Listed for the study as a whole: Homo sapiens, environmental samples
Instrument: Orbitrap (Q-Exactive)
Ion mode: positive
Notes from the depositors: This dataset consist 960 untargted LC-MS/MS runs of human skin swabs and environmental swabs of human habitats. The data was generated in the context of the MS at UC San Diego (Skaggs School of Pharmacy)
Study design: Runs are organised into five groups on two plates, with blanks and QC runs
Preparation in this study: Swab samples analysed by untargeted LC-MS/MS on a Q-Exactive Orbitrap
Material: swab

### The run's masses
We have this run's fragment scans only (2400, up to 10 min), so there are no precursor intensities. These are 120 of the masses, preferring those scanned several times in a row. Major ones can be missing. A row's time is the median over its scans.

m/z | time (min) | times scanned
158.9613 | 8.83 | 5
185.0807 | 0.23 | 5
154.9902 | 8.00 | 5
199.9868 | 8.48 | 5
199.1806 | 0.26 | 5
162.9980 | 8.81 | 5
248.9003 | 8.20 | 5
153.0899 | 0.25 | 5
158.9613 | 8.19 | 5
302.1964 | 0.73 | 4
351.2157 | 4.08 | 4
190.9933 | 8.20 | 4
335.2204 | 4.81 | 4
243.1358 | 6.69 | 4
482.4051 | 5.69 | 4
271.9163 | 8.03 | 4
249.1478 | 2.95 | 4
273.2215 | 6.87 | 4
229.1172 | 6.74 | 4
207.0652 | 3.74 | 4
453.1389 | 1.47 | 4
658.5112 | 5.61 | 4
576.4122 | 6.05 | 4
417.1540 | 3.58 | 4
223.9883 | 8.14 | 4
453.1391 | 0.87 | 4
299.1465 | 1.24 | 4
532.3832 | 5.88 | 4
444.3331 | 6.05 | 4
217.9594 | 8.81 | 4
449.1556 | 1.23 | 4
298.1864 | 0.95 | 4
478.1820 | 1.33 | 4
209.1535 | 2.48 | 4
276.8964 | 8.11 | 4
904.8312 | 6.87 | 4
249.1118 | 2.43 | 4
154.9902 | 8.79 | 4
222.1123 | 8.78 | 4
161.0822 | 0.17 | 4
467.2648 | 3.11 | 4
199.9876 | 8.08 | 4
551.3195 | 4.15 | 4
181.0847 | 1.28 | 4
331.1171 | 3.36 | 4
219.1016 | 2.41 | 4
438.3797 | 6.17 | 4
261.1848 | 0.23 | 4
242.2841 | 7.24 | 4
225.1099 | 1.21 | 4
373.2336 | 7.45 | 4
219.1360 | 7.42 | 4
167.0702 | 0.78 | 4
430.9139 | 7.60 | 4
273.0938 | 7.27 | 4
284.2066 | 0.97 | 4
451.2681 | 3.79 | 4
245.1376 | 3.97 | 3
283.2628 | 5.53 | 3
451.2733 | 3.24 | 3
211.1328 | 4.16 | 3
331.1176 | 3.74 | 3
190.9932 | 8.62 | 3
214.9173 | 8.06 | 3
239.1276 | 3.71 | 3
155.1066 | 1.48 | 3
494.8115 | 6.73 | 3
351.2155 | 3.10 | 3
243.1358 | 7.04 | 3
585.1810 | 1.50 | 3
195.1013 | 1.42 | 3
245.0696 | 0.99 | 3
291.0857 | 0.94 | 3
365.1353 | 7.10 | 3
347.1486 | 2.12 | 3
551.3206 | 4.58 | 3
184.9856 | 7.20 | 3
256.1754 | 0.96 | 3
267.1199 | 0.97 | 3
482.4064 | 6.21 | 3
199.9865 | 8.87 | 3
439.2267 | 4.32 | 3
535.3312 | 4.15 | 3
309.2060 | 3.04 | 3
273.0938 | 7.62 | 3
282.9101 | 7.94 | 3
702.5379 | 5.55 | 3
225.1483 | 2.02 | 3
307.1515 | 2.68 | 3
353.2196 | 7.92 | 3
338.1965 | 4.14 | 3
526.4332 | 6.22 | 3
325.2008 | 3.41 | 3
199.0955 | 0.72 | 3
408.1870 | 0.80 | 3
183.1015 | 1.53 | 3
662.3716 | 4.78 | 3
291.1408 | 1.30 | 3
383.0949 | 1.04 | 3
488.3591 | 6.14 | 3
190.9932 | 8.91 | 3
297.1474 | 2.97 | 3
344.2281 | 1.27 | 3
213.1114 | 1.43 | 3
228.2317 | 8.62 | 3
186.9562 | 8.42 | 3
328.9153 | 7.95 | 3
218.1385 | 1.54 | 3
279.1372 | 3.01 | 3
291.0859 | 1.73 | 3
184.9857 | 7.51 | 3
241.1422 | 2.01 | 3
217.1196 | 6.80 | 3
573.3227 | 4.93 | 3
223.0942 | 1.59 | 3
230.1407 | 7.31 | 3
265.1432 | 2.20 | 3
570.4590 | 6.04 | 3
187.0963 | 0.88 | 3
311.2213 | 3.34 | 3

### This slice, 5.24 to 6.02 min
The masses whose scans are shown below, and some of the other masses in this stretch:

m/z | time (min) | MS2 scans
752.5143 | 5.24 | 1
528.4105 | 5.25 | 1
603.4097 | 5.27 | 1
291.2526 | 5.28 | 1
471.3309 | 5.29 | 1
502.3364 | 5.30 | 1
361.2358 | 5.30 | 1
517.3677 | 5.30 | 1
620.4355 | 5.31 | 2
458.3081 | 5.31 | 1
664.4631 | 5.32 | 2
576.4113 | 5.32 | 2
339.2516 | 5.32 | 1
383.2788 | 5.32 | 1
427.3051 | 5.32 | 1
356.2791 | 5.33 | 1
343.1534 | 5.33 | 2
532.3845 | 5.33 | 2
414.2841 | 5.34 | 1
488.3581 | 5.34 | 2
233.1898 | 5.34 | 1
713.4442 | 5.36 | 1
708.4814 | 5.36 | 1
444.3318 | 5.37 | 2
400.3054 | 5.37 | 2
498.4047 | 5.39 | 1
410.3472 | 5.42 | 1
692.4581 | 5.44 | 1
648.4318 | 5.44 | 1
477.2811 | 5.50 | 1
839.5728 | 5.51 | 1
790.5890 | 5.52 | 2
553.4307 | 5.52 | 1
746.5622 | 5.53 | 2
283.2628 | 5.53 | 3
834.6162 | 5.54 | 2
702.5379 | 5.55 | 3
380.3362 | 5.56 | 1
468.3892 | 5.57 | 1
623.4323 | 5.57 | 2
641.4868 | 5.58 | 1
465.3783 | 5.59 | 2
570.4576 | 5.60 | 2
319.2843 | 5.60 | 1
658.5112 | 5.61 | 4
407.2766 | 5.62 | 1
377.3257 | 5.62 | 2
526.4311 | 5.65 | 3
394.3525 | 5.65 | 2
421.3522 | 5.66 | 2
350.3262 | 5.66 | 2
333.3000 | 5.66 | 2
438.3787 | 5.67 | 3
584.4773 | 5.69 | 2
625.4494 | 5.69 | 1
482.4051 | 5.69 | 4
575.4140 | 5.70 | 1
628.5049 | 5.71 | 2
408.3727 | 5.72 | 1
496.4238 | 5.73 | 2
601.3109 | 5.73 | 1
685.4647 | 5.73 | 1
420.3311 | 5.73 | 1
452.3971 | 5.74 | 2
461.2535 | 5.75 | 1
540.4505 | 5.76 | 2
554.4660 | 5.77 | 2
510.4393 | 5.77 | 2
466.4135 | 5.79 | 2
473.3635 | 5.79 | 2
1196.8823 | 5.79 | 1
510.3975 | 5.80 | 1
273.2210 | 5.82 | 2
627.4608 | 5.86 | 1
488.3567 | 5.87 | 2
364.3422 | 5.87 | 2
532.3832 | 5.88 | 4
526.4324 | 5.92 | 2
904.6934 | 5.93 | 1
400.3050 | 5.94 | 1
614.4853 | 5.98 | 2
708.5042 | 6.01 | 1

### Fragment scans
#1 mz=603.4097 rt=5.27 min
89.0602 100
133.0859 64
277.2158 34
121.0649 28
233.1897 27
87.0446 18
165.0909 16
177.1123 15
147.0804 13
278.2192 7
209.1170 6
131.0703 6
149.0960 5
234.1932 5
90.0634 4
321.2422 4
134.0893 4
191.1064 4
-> Tentatively Igepal CA, CC(C)(C)CC(C)(C)c1ccc(OCCOCCOCCOCCOCCOCCOCCOCCOCCO)cc1 (C32H58O10, [M+H]+). (p = 0.56). Likely class: Benzene and substituted derivatives.
Assigned peaks:
87.0446 = C4H7O2+
89.0602 = C4H9O2+
121.0649 = C8H9O+
131.0703 = C6H11O3+
133.0859 = C6H13O3+
147.0804 = C10H11O+
165.0909 = C10H13O2+
177.1123 = C8H17O4+
209.1170 = C12H17O3+
233.1897 = C16H25O+
277.2158 = C18H29O2+
321.2422 = C20H33O3+
Possible structures for C32H58O10 [M+H]+ (probability):
Igepal CA, CC(C)(C)CC(C)(C)c1ccc(OCCOCCOCCOCCOCCOCCOCCOCCOCCO)cc1, p=56%
other, p=44%

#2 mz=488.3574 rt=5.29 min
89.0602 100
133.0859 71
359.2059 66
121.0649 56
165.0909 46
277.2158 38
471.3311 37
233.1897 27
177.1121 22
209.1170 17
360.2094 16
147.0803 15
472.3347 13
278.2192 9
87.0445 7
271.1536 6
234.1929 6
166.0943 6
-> Tentatively CC(C)(C)CC(C)(C)c1ccc(OCCOCCOCCOCCOCCOCCO)cc1 (C26H46O7, [M+NH4]+). (p = 0.62). Likely class: Benzene and substituted derivatives.
Assigned peaks:
87.0445 = C4H7O2+
121.0649 = C8H9O+
147.0803 = C10H11O+
165.0909 = C10H13O2+
209.1170 = C12H17O3+
233.1897 = C16H25O+
271.1536 = C14H23O5+
359.2059 = C18H31O7+
471.3311 = C26H47O7+ (NH3 lost)
Possible structures for C26H46O7 [M+NH4]+ (probability):
CC(C)(C)CC(C)(C)c1ccc(OCCOCCOCCOCCOCCOCCO)cc1, p=62%
other, p=38%

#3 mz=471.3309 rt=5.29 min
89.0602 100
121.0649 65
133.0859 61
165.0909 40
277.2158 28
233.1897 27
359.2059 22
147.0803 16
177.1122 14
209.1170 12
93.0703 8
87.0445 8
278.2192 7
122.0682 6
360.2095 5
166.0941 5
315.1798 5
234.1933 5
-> Elutes with scan 2, and the two masses fit one molecule, C26H46O7, as [M+NH4]+ there and [M+H]+ here. [M+H]+ of C26H46O7, probably CC(C)(C)CC(C)(C)c1ccc(OCCOCCOCCOCCOCCOCCO)cc1. (p = 0.71).
Assigned peaks:
87.0445 = C4H7O2+
93.0703 = C7H9+
121.0649 = C8H9O+
147.0803 = C10H11O+
165.0909 = C10H13O2+
209.1170 = C12H17O3+
233.1897 = C16H25O+ (piece *CCOc1ccc(C(C)(C)CC(C)(C)C)cc1)
277.2158 = C18H29O2+ (piece *CCOCCOc1ccc(C(C)(C)CC(C)(C)C)cc1)
315.1798 = C16H27O6+
359.2059 = C18H31O7+ (piece *c1ccc(OCCOCCOCCOCCOCCOCCO)cc1)
Possible structures for C26H46O7 [M+H]+ (probability):
CC(C)(C)CC(C)(C)c1ccc(OCCOCCOCCOCCOCCOCCO)cc1, p=71%
other, p=29%

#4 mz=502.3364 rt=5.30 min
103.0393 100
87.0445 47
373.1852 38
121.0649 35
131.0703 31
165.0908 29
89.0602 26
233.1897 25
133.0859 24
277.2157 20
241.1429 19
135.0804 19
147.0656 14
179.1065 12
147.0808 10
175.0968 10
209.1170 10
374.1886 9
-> Tentatively CC(C)(C)CC(C)(C)c1ccc(OCCOCCOCCOCCOCCOCC(=O)O)cc1 (C26H44O8, [M+NH4]+). (p = 0.58).
Assigned peaks:
87.0445 = C4H7O2+
89.0602 = C4H9O2+
103.0393 = C4H7O3+
121.0649 = C8H9O+
131.0703 = C6H11O3+
133.0859 = C6H13O3+
147.0656 = C6H11O4+
147.0808 = C10H11O+
165.0908 = C10H13O2+
175.0968 = C8H15O4+
179.1065 = C11H15O2+
209.1170 = C12H17O3+
233.1897 = C16H25O+
241.1429 = C13H21O4+
277.2157 = C18H29O2+
373.1852 = C18H29O8+
Possible structures for C26H44O8 [M+NH4]+ (probability):
CC(C)(C)CC(C)(C)c1ccc(OCCOCCOCCOCCOCCOCC(=O)O)cc1, p=58%
CCCCCCCCc1ccc(OCCOCCOCCOCCOCCOCC(=O)O)cc1, p=12%
CCCCCC(C)(C)c1ccc(OCCOCCOCCOCCOCCOCC(=O)O)cc1, p=3%
other, p=27%

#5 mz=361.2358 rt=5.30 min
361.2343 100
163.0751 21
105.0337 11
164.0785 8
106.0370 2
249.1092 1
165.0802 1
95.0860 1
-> Tentative composition C20H34NaO4+. (p = 0.73).
Assigned peaks:
105.0337 = C7H5O+
163.0751 = C10H11O2+
249.1092 = C12H18NaO4+
361.2343 = C20H34NaO4+ (precursor)

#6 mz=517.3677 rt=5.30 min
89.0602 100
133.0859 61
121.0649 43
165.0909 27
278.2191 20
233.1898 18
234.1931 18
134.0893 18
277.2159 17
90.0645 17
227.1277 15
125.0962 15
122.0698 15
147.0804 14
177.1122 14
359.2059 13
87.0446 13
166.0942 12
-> By mass alone: 133.0859 C6H13O3+, 121.0649 C8H9O+, 89.0602 C4H9O2+, 87.0446 C4H7O2+.

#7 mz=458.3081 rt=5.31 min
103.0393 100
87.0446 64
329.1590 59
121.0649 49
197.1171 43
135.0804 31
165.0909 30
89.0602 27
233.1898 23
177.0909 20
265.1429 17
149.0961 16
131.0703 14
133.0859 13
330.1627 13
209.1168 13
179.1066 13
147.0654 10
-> Tentative composition C20H40N7O5+. This spectrum alone may not be enough to confirm it. (p = 0.55).
Assigned peaks:
87.0446 = C4H7O2+
103.0393 = C4H7O3+
121.0649 = C8H9O+
131.0703 = C6H11O3+
147.0654 = C6H11O4+
165.0909 = C10H13O2+
177.0909 = C11H13O2+
179.1066 = C11H15O2+
197.1171 = C11H17O3+
209.1168 = C12H17O3+
265.1429 = C15H21O4+

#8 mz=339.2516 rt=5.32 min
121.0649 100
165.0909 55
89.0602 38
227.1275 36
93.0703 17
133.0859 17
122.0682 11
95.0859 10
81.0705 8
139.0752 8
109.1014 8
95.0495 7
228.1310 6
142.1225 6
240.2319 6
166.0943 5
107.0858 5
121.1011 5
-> Tentatively CC(C)(C)CC(C)(C)c1ccc(OCCOCCOCCO)cc1 (C20H34O4, [M+H]+). (p = 0.62).
Assigned peaks:
81.0705 = C6H9+
93.0703 = C7H9+
95.0495 = C6H7O+
95.0859 = C7H11+
107.0858 = C8H11+
109.1014 = C8H13+
121.0649 = C8H9O+
139.0752 = C8H11O2+
165.0909 = C10H13O2+
227.1275 = C12H19O4+
Possible structures for C20H34O4 [M+H]+ (probability):
CC(C)(C)CC(C)(C)c1ccc(OCCOCCOCCO)cc1, p=62%
other, p=38%

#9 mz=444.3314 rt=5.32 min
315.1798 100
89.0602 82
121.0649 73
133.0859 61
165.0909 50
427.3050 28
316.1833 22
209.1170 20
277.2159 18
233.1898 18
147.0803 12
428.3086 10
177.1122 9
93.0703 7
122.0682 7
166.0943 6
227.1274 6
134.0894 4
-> Tentatively CC(C)(C)CC(C)(C)c1ccc(OCCOCCOCCOCCOCCO)cc1 (C24H42O6, [M+NH4]+). (p = 0.54). Likely class: Benzene and substituted derivatives.
Assigned peaks:
93.0703 = C7H9+
121.0649 = C8H9O+
147.0803 = C10H11O+
165.0909 = C10H13O2+
209.1170 = C12H17O3+
227.1274 = C12H19O4+
233.1898 = C16H25O+
315.1798 = C16H27O6+
427.3050 = C24H43O6+ (NH3 lost)
Possible structures for C24H42O6 [M+NH4]+ (probability):
CC(C)(C)CC(C)(C)c1ccc(OCCOCCOCCOCCOCCO)cc1, p=54%
other, p=46%

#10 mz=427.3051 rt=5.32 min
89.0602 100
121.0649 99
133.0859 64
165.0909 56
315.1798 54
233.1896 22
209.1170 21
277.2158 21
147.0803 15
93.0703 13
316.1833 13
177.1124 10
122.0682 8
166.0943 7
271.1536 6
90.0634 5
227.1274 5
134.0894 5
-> Comes out with scan 9, and together they fit one molecule, C24H42O6, as [M+NH4]+ there and [M+H]+ here. [M+H]+ of C24H42O6, probably CC(C)(C)CC(C)(C)c1ccc(OCCOCCOCCOCCOCCO)cc1. (p = 0.71).
Assigned peaks:
93.0703 = C7H9+
121.0649 = C8H9O+
147.0803 = C10H11O+
165.0909 = C10H13O2+
209.1170 = C12H17O3+
227.1274 = C12H19O4+
233.1896 = C16H25O+ (piece *CCOc1ccc(C(C)(C)CC(C)(C)C)cc1)
271.1536 = C14H23O5+
277.2158 = C18H29O2+ (piece *CCOCCOc1ccc(C(C)(C)CC(C)(C)C)cc1)
315.1798 = C16H27O6+ (piece *c1ccc(OCCOCCOCCOCCOCCO)cc1)
Possible structures for C24H42O6 [M+H]+ (probability):
CC(C)(C)CC(C)(C)c1ccc(OCCOCCOCCOCCOCCO)cc1, p=71%
CCCCCC(C)(C)c1ccc(OCCOCCOCCOCCOCCO)cc1, p=3%
other, p=26%

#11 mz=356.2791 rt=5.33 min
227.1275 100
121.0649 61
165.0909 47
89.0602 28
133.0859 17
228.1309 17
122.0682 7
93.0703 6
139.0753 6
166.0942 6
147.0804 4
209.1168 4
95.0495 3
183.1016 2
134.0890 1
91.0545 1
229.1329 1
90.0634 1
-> Appears at about the same time as scan 8, and the two masses fit one molecule, C20H34O4, as [M+H]+ there and [M+NH4]+ here. Tentatively CC(C)(C)CC(C)(C)c1ccc(OCCOCCOCCO)cc1 (C20H34O4, [M+NH4]+). (p = 0.63). Likely class: Benzene and substituted derivatives.
Assigned peaks:
93.0703 = C7H9+
121.0649 = C8H9O+
139.0753 = C8H11O2+
165.0909 = C10H13O2+
227.1275 = C12H19O4+
Possible structures for C20H34O4 [M+NH4]+ (probability):
CC(C)(C)CC(C)(C)c1ccc(OCCOCCOCCO)cc1, p=63%
CCCCCC(C)(C)c1ccc(OCCOCCOCCO)cc1, p=6%
other, p=31%

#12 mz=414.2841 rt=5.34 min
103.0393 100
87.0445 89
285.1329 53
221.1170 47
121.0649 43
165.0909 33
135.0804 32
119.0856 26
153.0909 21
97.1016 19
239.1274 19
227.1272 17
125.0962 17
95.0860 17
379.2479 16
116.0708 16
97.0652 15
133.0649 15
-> Likely formula C22H36O6 ([M+NH4]+, ion C22H40NO6+). (p = 0.83).
Assigned peaks:
87.0445 = C4H7O2+
95.0860 = C7H11+
97.0652 = C6H9O+
97.1016 = C7H13+
103.0393 = C4H7O3+
119.0856 = C9H11+
121.0649 = C8H9O+
133.0649 = C9H9O+
153.0909 = C9H13O2+
165.0909 = C10H13O2+
221.1170 = C13H17O3+
227.1272 = C12H19O4+
239.1274 = C13H19O4+
285.1329 = C14H21O6+
379.2479 = C22H35O5+ (H2O + NH3 lost)
Possible structures for C22H36O6 [M+NH4]+ (probability):
CC(C)(C)CC(C)(C)c1ccc(OCCOCCOCCOCC(=O)O)cc1 (in silico), p=11%
2-[2-[2-[2-(4-octylphenoxy)ethoxy]ethoxy]ethoxy]acetic acid, CCCCCCCCc1ccc(OCCOCCOCCOCC(=O)O)cc1, p=8%
CCCCCC(C)(C)c1ccc(OCCOCCOCCOCC(=O)O)cc1, p=5%
other, p=76%

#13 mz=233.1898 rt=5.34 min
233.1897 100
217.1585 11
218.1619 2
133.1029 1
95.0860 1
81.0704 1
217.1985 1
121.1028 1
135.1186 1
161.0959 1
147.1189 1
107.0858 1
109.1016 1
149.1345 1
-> Tentative composition C16H25O+. Possibly formed in the source. (p = 0.89).
Assigned peaks:
81.0704 = C6H9+
95.0860 = C7H11+
107.0858 = C8H11+
109.1016 = C8H13+
161.0959 = C11H13O+ (C5H12 lost)
217.1585 = C15H21O+ (CH4 lost)
233.1897 = C16H25O+ (precursor)

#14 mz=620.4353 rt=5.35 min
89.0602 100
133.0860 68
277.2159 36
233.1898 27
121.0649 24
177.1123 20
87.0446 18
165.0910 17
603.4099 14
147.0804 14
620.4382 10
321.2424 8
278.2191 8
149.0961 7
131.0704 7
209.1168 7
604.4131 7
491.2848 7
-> Comes out with scan 1, and together they fit one molecule, C32H58O10, as [M+H]+ there and [M+NH4]+ here. Tentatively Igepal CA, CC(C)(C)CC(C)(C)c1ccc(OCCOCCOCCOCCOCCOCCOCCOCCOCCO)cc1 (C32H58O10, [M+NH4]+). (p = 0.55). Likely class: Benzene and substituted derivatives.
Assigned peaks:
87.0446 = C4H7O2+
89.0602 = C4H9O2+
121.0649 = C8H9O+
131.0704 = C6H11O3+
133.0860 = C6H13O3+
147.0804 = C10H11O+
165.0910 = C10H13O2+
177.1123 = C8H17O4+
209.1168 = C12H17O3+
233.1898 = C16H25O+
277.2159 = C18H29O2+
321.2424 = C20H33O3+
491.2848 = C24H43O10+
603.4099 = C32H59O10+ (NH3 lost)
620.4382 = C32H62NO10+ (precursor)
Possible structures for C32H58O10 [M+NH4]+ (probability):
Igepal CA, CC(C)(C)CC(C)(C)c1ccc(OCCOCCOCCOCCOCCOCCOCCOCCOCCO)cc1, p=55%
CCCCCCCCc1ccc(OCCOCCOCCOCCOCCOCCOCCOCCOCCO)cc1, p=13%
other, p=32%

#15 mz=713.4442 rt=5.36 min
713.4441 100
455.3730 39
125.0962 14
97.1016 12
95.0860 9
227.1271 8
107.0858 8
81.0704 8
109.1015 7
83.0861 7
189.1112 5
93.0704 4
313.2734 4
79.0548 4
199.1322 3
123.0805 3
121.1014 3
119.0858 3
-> Tentative composition C36H66NaO12+. Another ion of the same compound would help confirm this. (p = 0.59).
Assigned peaks:
79.0548 = C6H7+
81.0704 = C6H9+
83.0861 = C6H11+
93.0704 = C7H9+
95.0860 = C7H11+
97.1016 = C7H13+
107.0858 = C8H11+
109.1015 = C8H13+
119.0858 = C9H11+
189.1112 = C9H17O4+
199.1322 = C11H19O3+
227.1271 = C12H19O4+
313.2734 = C19H37O3+
455.3730 = C27H51O5+
713.4441 = C36H66NaO12+ (precursor)

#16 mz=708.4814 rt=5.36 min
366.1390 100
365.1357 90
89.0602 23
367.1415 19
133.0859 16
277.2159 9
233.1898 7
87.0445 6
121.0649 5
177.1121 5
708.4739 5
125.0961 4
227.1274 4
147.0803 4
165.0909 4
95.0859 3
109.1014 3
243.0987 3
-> Tentative composition C36H71NO10P+. This spectrum alone may not be enough to confirm it. (p = 0.53).
Assigned peaks:
87.0445 = C4H7O2+
121.0649 = C8H9O+
227.1274 = C12H19O4+
233.1898 = C16H25O+
277.2159 = C18H29O2+
365.1357 = C15H26O8P+
708.4739 = C36H71NO10P+ (precursor)

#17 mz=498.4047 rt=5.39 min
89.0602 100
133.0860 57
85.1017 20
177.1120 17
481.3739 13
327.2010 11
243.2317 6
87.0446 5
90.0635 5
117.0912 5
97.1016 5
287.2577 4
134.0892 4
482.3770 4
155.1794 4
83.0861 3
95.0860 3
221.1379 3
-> By mass alone: 133.0860 C6H13O3+, 117.0912 C6H13O2+, 97.1016 C7H13+, 89.0602 C4H9O2+, 87.0446 C4H7O2+, 85.1017 C6H13+.

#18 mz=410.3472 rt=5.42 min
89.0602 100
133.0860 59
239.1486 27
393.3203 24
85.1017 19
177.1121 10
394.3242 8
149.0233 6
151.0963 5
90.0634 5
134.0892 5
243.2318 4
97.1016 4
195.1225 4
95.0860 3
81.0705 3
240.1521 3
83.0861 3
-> [M+NH4]+ of C21H44O6; a weak lead is 2-[2-[2-[2-(2-undecoxyethoxy)ethoxy]ethoxy]ethoxy]ethanol, CCCCCCCCCCCOCCOCCOCCOCCOCCO or something close to it. (p = 0.65). Likely class: Organooxygen compounds.
Assigned peaks:
85.1017 = C6H13+
151.0963 = C6H15O4+
239.1486 = C10H23O6+
393.3203 = C21H45O6+ (NH3 lost)

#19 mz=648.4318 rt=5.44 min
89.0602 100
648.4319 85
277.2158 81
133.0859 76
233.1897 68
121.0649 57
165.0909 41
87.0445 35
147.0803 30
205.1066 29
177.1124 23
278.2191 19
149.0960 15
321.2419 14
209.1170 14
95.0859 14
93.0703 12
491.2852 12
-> Likely formula C33H58O11 ([M+NH4]+, ion C33H62NO11+). This scan alone may not settle the call. (p = 0.78).
Assigned peaks:
87.0445 = C4H7O2+
89.0602 = C4H9O2+
93.0703 = C7H9+
95.0859 = C7H11+
121.0649 = C8H9O+
133.0859 = C6H13O3+
147.0803 = C10H11O+
165.0909 = C10H13O2+
177.1124 = C8H17O4+
205.1066 = C9H17O5+
209.1170 = C12H17O3+
233.1897 = C16H25O+
277.2158 = C18H29O2+
321.2419 = C20H33O3+
491.2852 = C24H43O10+
648.4319 = C33H62NO11+ (precursor)
Possible structures for C33H58O11 [M+NH4]+ (probability):
CCCCCCCCCc1ccc(OCCOCCOCCOCCOCCOCCOCCOCCOCC(=O)O)cc1 (in silico), p=8%
CCC(C)CCC(CC)c1ccc(OCCOCCOCCOCCOCCOCCOCCOCCOCC(=O)O)cc1, p=3%
other, p=89%

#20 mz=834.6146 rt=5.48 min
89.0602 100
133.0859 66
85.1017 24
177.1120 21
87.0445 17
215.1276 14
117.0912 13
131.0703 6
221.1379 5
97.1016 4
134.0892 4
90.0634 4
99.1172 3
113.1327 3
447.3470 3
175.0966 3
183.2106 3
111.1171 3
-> [M+NH4]+ of C41H84O15; a weak lead is CCCCCCCCCCCCCOCCOCCOCCOCCOCCOCCOCCOCCOCCOCCOCCOCCOCCOCCO or something close to it. (p = 0.51). Likely class: Organooxygen compounds.
Assigned peaks:
85.1017 = C6H13+
87.0445 = C4H7O2+
89.0602 = C4H9O2+
97.1016 = C7H13+
117.0912 = C6H13O2+
131.0703 = C6H11O3+
133.0859 = C6H13O3+
177.1120 = C8H17O4+
215.1276 = C11H19O4+
221.1379 = C10H21O5+
Possible structures for C41H84O15 [M+NH4]+ (probability):
CCCCCCCCCCCCCOCCOCCOCCOCCOCCOCCOCCOCCOCCOCCOCCOCCOCCOCCO, p=37%
CC(C)CCCCCCCCCCOCCOCCOCCOCCOCCOCCOCCOCCOCCOCCOCCOCCOCCOCCO, p=5%
other, p=58%

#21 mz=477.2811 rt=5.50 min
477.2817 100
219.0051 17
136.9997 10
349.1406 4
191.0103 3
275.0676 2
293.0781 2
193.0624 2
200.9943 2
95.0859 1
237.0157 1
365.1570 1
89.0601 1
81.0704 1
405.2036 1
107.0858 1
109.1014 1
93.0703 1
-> Tentative composition C25H42NaO7+. Another ion of the same compound would help confirm this.

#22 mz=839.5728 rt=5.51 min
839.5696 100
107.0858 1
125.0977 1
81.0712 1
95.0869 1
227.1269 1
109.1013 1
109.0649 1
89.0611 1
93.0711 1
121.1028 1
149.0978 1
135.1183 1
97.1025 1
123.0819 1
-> Appears at about the same time as scan 20, and together they fit one molecule, C41H84O15, as [M+NH4]+ there and [M+Na]+ here. The ion is then C41H84NaO15+.

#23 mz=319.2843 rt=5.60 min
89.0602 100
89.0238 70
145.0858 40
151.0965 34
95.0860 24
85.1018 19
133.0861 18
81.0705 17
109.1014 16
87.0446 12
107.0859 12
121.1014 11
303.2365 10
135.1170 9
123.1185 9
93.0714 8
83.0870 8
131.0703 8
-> [M+H]+ of C18H38O4; a weak lead is Triethylene Glycol Monododecyl Ether, CCCCCCCCCCCCOCCOCCOCCO or something close to it. (p = 0.53). Likely class: Organooxygen compounds.
Assigned peaks:
81.0705 = C6H9+
85.1018 = C6H13+
87.0446 = C4H7O2+
89.0238 = C3H5O3+
95.0860 = C7H11+
107.0859 = C8H11+
109.1014 = C8H13+
131.0703 = C6H11O3+
135.1170 = C10H15+
145.0858 = C7H13O3+
151.0965 = C6H15O4+

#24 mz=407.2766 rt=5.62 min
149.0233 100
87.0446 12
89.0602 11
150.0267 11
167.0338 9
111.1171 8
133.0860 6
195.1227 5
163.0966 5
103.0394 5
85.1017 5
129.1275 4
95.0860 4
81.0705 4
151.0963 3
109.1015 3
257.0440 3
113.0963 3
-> Tentative formulas, best first: C22H40NaO5+ 0.09. By mass alone: 163.0966 C7H15O4+, 133.0860 C6H13O3+, 111.1171 C8H15+, 103.0394 C4H7O3+, 89.0602 C4H9O2+, 87.0446 C4H7O2+.

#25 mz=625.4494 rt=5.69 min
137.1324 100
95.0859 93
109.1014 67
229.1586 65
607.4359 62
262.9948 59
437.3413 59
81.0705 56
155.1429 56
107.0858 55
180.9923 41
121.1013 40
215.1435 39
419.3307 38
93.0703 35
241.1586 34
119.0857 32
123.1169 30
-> Tentative composition C32H65O11+. Another ion of the same compound would help confirm this. (p = 0.67).
Assigned peaks:
81.0705 = C6H9+
93.0703 = C7H9+
95.0859 = C7H11+
107.0858 = C8H11+
109.1014 = C8H13+
119.0857 = C9H11+
123.1169 = C9H15+
137.1324 = C10H17+
155.1429 = C10H19O+
215.1435 = C15H19O+
229.1586 = C16H21O+
241.1586 = C17H21O+

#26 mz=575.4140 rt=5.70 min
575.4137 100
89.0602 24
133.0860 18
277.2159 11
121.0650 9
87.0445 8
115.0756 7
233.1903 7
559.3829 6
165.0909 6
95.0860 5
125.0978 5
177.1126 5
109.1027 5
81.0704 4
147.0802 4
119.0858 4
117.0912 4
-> Likely formula C29H60O9 ([M+Na]+, ion C29H60NaO9+). Another ion of the same compound would help confirm this. (p = 0.71).
Assigned peaks:
81.0704 = C6H9+
87.0445 = C4H7O2+
89.0602 = C4H9O2+
95.0860 = C7H11+
115.0756 = C6H11O2+
117.0912 = C6H13O2+
119.0858 = C9H11+
121.0650 = C8H9O+
133.0860 = C6H13O3+
147.0802 = C10H11O+
165.0909 = C10H13O2+
177.1126 = C8H17O4+
233.1903 = C16H25O+
277.2159 = C18H29O2+
559.3829 = C28H56NaO9+ (CH4 lost)
575.4137 = C29H60NaO9+ (precursor)

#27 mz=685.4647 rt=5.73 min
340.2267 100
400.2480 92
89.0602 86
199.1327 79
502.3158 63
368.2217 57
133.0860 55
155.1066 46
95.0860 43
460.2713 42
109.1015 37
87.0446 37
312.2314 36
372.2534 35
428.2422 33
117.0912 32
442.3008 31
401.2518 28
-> By mass alone: 155.1066 C9H15O2+, 133.0860 C6H13O3+, 117.0912 C6H13O2+, 109.1015 C8H13+, 95.0860 C7H11+, 89.0602 C4H9O2+, 87.0446 C4H7O2+.

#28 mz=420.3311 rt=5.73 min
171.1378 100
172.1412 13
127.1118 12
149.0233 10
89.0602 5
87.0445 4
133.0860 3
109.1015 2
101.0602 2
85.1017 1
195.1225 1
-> Likely formula C22H42O6 ([M+NH4]+, ion C22H46NO6+). (p = 0.86).
Assigned peaks:
127.1118 = C8H15O+
171.1378 = C10H19O2+
Possible structures for C22H42O6 [M+NH4]+ (probability):
2-[2-(2-octanoyloxyethoxy)ethoxy]ethyl octanoate, CCCCCCCC(=O)OCCOCCOCCOC(=O)CCCCCCC, p=18%
Triethylene glycol bis(2-ethylhexanoate), CCCCC(CC)C(=O)OCCOCCOCCOC(=O)C(CC)CCCC, p=5%
Span 40, CCCCCCCCCCCCCCCC(=O)OCC(O)C1OCC(O)C1O, p=4%
other, p=73%

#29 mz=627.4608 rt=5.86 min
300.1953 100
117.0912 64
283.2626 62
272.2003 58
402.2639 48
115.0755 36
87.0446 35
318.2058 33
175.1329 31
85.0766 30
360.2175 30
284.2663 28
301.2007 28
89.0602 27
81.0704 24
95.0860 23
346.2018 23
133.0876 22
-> By mass alone: 117.0912 C6H13O2+, 115.0755 C6H11O2+, 95.0860 C7H11+, 89.0602 C4H9O2+, 87.0446 C4H7O2+, 85.0766 C4H9N2+, 81.0704 C6H9+.

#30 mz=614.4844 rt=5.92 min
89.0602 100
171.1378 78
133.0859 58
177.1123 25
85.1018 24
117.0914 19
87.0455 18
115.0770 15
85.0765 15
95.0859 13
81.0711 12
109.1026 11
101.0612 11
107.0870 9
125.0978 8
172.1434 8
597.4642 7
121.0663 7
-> Likely formula C31H64O10 ([M+NH4]+, ion C31H68NO10+). (p = 0.75).
Assigned peaks:
85.1018 = C6H13+
89.0602 = C4H9O2+
95.0859 = C7H11+
117.0914 = C6H13O2+
133.0859 = C6H13O3+
171.1378 = C10H19O2+
177.1123 = C8H17O4+
Possible structures for C31H64O10 [M+NH4]+ (probability):
CCCCCCCCCCCCCOCCOCCOCCOCCOCCOCCOCCOCCOCCO, p=20%
other, p=80%

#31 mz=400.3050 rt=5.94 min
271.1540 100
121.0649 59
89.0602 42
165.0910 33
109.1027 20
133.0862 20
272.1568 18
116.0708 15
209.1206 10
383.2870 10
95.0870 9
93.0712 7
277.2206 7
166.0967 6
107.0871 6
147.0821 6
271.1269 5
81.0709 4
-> [M+NH4]+ of C22H38O5; a weak lead is Triton X-45(n=4), CC(C)(C)CC(C)(C)c1ccc(OCCOCCOCCOCCO)cc1 or something close to it. (p = 0.51).
Assigned peaks:
121.0649 = C8H9O+
165.0910 = C10H13O2+
271.1540 = C14H23O5+
Possible structures for C22H38O5 [M+NH4]+ (probability):
Triton X-45(n=4), CC(C)(C)CC(C)(C)c1ccc(OCCOCCOCCOCCO)cc1, p=35%
other, p=65%

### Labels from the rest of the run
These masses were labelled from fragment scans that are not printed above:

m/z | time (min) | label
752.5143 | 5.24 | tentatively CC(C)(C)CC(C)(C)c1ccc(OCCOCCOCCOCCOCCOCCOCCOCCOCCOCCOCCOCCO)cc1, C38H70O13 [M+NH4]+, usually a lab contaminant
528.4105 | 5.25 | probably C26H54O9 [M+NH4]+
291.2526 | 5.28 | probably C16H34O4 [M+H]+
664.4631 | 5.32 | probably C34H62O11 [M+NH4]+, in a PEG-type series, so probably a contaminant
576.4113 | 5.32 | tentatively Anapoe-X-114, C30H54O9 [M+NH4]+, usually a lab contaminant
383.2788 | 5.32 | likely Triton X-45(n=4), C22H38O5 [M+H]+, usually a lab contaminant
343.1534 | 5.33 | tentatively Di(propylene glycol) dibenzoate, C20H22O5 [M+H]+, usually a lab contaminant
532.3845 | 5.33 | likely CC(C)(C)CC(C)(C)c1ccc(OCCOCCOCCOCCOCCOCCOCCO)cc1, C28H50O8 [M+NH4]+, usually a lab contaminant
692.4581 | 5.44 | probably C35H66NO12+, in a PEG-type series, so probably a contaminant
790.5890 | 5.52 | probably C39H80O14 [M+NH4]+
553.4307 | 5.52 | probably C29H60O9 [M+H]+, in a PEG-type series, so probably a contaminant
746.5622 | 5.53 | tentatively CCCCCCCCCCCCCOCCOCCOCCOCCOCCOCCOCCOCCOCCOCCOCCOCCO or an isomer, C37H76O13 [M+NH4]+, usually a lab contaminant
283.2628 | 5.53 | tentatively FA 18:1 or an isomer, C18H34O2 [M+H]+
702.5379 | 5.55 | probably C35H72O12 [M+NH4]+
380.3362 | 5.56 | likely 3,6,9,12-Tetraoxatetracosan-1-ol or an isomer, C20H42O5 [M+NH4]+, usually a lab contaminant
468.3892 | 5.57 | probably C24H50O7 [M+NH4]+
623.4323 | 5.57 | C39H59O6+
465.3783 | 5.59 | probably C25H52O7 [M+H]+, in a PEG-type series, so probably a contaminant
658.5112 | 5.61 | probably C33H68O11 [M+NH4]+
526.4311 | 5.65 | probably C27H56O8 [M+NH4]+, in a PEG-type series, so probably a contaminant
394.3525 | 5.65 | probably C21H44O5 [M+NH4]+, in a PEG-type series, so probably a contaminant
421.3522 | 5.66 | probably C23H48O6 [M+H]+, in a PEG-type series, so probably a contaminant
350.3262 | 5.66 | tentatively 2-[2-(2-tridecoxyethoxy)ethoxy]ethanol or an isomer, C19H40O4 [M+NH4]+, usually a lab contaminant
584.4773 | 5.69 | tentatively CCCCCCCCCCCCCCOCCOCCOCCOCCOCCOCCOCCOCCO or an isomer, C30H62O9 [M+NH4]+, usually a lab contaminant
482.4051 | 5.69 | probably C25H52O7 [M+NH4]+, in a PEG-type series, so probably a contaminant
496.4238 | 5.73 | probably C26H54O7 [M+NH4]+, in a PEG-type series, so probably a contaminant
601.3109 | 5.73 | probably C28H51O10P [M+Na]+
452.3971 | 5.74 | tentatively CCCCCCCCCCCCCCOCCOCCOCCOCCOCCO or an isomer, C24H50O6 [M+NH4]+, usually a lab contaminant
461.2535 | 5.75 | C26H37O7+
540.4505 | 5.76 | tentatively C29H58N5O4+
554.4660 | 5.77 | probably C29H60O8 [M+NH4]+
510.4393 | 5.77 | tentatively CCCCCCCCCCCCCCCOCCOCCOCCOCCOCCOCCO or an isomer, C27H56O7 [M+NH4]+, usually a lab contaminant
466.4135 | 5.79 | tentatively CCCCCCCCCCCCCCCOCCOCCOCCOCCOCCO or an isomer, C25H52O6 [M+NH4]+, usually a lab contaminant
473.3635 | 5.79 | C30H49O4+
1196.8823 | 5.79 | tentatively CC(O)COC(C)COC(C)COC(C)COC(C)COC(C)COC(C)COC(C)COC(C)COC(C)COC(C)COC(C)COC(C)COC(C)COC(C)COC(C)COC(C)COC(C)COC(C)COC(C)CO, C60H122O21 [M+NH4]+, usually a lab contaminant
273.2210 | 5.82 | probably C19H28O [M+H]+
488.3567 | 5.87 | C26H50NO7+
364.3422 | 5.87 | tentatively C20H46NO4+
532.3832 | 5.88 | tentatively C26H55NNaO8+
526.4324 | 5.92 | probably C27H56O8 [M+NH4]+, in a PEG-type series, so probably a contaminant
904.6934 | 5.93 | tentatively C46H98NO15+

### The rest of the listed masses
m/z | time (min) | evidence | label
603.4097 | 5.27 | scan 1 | tentatively Igepal CA, C32H58O10 [M+H]+, usually a lab contaminant
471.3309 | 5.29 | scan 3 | likely CC(C)(C)CC(C)(C)c1ccc(OCCOCCOCCOCCOCCOCCO)cc1, C26H46O7 [M+H]+, usually a lab contaminant
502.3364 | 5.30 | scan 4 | tentatively CC(C)(C)CC(C)(C)c1ccc(OCCOCCOCCOCCOCCOCC(=O)O)cc1, C26H44O8 [M+NH4]+, usually a lab contaminant
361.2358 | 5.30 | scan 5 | tentatively C20H34NaO4+
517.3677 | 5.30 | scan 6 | unknown
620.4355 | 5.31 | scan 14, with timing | probably [M+NH4]+ of the molecule that gives 603.4097 (tentatively Igepal CA), usually a lab contaminant
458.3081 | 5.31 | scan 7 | tentatively C20H40N7O5+
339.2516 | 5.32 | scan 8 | tentatively CC(C)(C)CC(C)(C)c1ccc(OCCOCCOCCO)cc1, C20H34O4 [M+H]+, usually a lab contaminant
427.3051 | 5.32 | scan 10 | likely CC(C)(C)CC(C)(C)c1ccc(OCCOCCOCCOCCOCCO)cc1, C24H42O6 [M+H]+, usually a lab contaminant
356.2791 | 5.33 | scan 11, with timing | probably [M+NH4]+ of the molecule that gives 339.2516 (tentatively CC(C)(C)CC(C)(C)c1ccc(OCCOCCOCCO)cc1), usually a lab contaminant
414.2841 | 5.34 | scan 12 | probably C22H36O6 [M+NH4]+
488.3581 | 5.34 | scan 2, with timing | probably [M+NH4]+ of the molecule that gives 471.3309 (C26H46O7), usually a lab contaminant
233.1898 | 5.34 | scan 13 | tentatively C16H25O+
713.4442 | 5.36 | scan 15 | tentatively C36H66NaO12+
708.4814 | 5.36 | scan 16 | tentatively C36H71NO10P+
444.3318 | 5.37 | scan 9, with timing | probably [M+NH4]+ of the molecule that gives 427.3051 (likely CC(C)(C)CC(C)(C)c1ccc(OCCOCCOCCOCCOCCO)cc1), usually a lab contaminant
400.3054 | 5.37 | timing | probably [M+NH4]+ of the molecule that gives 383.2788 (likely Triton X-45(n=4)), usually a lab contaminant
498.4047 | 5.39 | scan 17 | unknown
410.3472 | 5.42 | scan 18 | tentatively 2-[2-[2-[2-(2-undecoxyethoxy)ethoxy]ethoxy]ethoxy]ethanol or an isomer, C21H44O6 [M+NH4]+, usually a lab contaminant
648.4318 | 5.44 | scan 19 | probably C33H58O11 [M+NH4]+, in a PEG-type series, so probably a contaminant
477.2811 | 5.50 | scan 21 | tentatively C25H42NaO7+
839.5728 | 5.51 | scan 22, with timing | probably [M+Na]+ of the molecule that gives 834.6162 (C41H84O15), usually a lab contaminant
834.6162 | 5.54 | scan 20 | tentatively CCCCCCCCCCCCCOCCOCCOCCOCCOCCOCCOCCOCCOCCOCCOCCOCCOCCOCCO or an isomer, C41H84O15 [M+NH4]+, usually a lab contaminant
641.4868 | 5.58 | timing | probably [M+H]+ of the molecule that gives 658.5112 (C33H68O11)
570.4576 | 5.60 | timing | probably [M+NH4]+ of the molecule that gives 553.4307 (C29H60O9), in a PEG-type series, so probably a contaminant
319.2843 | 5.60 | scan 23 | tentatively Triethylene Glycol Monododecyl Ether or an isomer, C18H38O4 [M+H]+, usually a lab contaminant
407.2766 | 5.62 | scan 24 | unknown
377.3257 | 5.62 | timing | probably [M+H]+ of the molecule that gives 394.3525 (C21H44O5), in a PEG-type series, so probably a contaminant
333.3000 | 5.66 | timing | probably [M+H]+ of the molecule that gives 350.3262 (tentatively 2-[2-(2-tridecoxyethoxy)ethoxy]ethanol or an isomer), usually a lab contaminant
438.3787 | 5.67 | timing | probably [M+NH4]+ of the molecule that gives 421.3522 (C23H48O6), in a PEG-type series, so probably a contaminant
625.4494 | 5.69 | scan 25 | tentatively C32H65O11+
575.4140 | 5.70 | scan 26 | probably C29H60O9 [M+Na]+
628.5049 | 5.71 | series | probably an ethoxylated polymer, in a series with steps of C2H4O
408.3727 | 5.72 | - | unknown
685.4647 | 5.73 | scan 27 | unknown
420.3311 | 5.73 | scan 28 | probably C22H42O6 [M+NH4]+
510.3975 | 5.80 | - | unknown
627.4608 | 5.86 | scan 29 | unknown
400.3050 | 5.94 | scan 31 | tentatively Triton X-45(n=4) or an isomer, C22H38O5 [M+NH4]+, usually a lab contaminant
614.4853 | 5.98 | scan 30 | probably C31H64O10 [M+NH4]+, in a PEG-type series, so probably a contaminant
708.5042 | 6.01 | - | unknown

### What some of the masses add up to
- At 5.27 min, 2 masses probably come from one molecule, tentatively Igepal CA (C32H58O10), usually a lab contaminant: 603.4097 [M+H]+ and 620.4355 [M+NH4]+.
- At 5.29 min, 2 masses probably come from one molecule, likely CC(C)(C)CC(C)(C)c1ccc(OCCOCCOCCOCCOCCOCCO)cc1 (C26H46O7), usually a lab contaminant: 471.3309 [M+H]+ and 488.3581 [M+NH4]+.
- At 5.32 min, 2 masses probably come from one molecule, tentatively CC(C)(C)CC(C)(C)c1ccc(OCCOCCOCCO)cc1 (C20H34O4), usually a lab contaminant: 339.2516 [M+H]+ and 356.2791 [M+NH4]+.
- At 5.32 min, 2 masses probably come from one molecule, likely Triton X-45(n=4) (C22H38O5), usually a lab contaminant: 383.2788 [M+H]+ and 400.3054 [M+NH4]+.
- At 5.32 min, 2 masses probably come from one molecule, likely CC(C)(C)CC(C)(C)c1ccc(OCCOCCOCCOCCOCCO)cc1 (C24H42O6), usually a lab contaminant: 427.3051 [M+H]+ and 444.3318 [M+NH4]+.
- At 5.52 min, 2 masses probably come from one molecule, C29H60O9, in a PEG-type series, so probably a contaminant: 553.4307 [M+H]+ and 570.4576 [M+NH4]+.
- At 5.54 min, 2 masses probably come from one molecule, tentatively CCCCCCCCCCCCCOCCOCCOCCOCCOCCOCCOCCOCCOCCOCCOCCOCCOCCOCCO or an isomer (C41H84O15), usually a lab contaminant: 834.6162 [M+NH4]+ and 839.5728 [M+Na]+.
- At 5.61 min, 2 masses probably come from one molecule, C33H68O11: 658.5112 [M+NH4]+ and 641.4868 [M+H]+.
- At 5.65 min, 2 masses probably come from one molecule, C21H44O5, in a PEG-type series, so probably a contaminant: 394.3525 [M+NH4]+ and 377.3257 [M+H]+.
- At 5.66 min, 2 masses probably come from one molecule, C23H48O6, in a PEG-type series, so probably a contaminant: 421.3522 [M+H]+ and 438.3787 [M+NH4]+.
- At 5.66 min, 2 masses probably come from one molecule, tentatively 2-[2-(2-tridecoxyethoxy)ethoxy]ethanol or an isomer (C19H40O4), usually a lab contaminant: 350.3262 [M+NH4]+ and 333.3000 [M+H]+.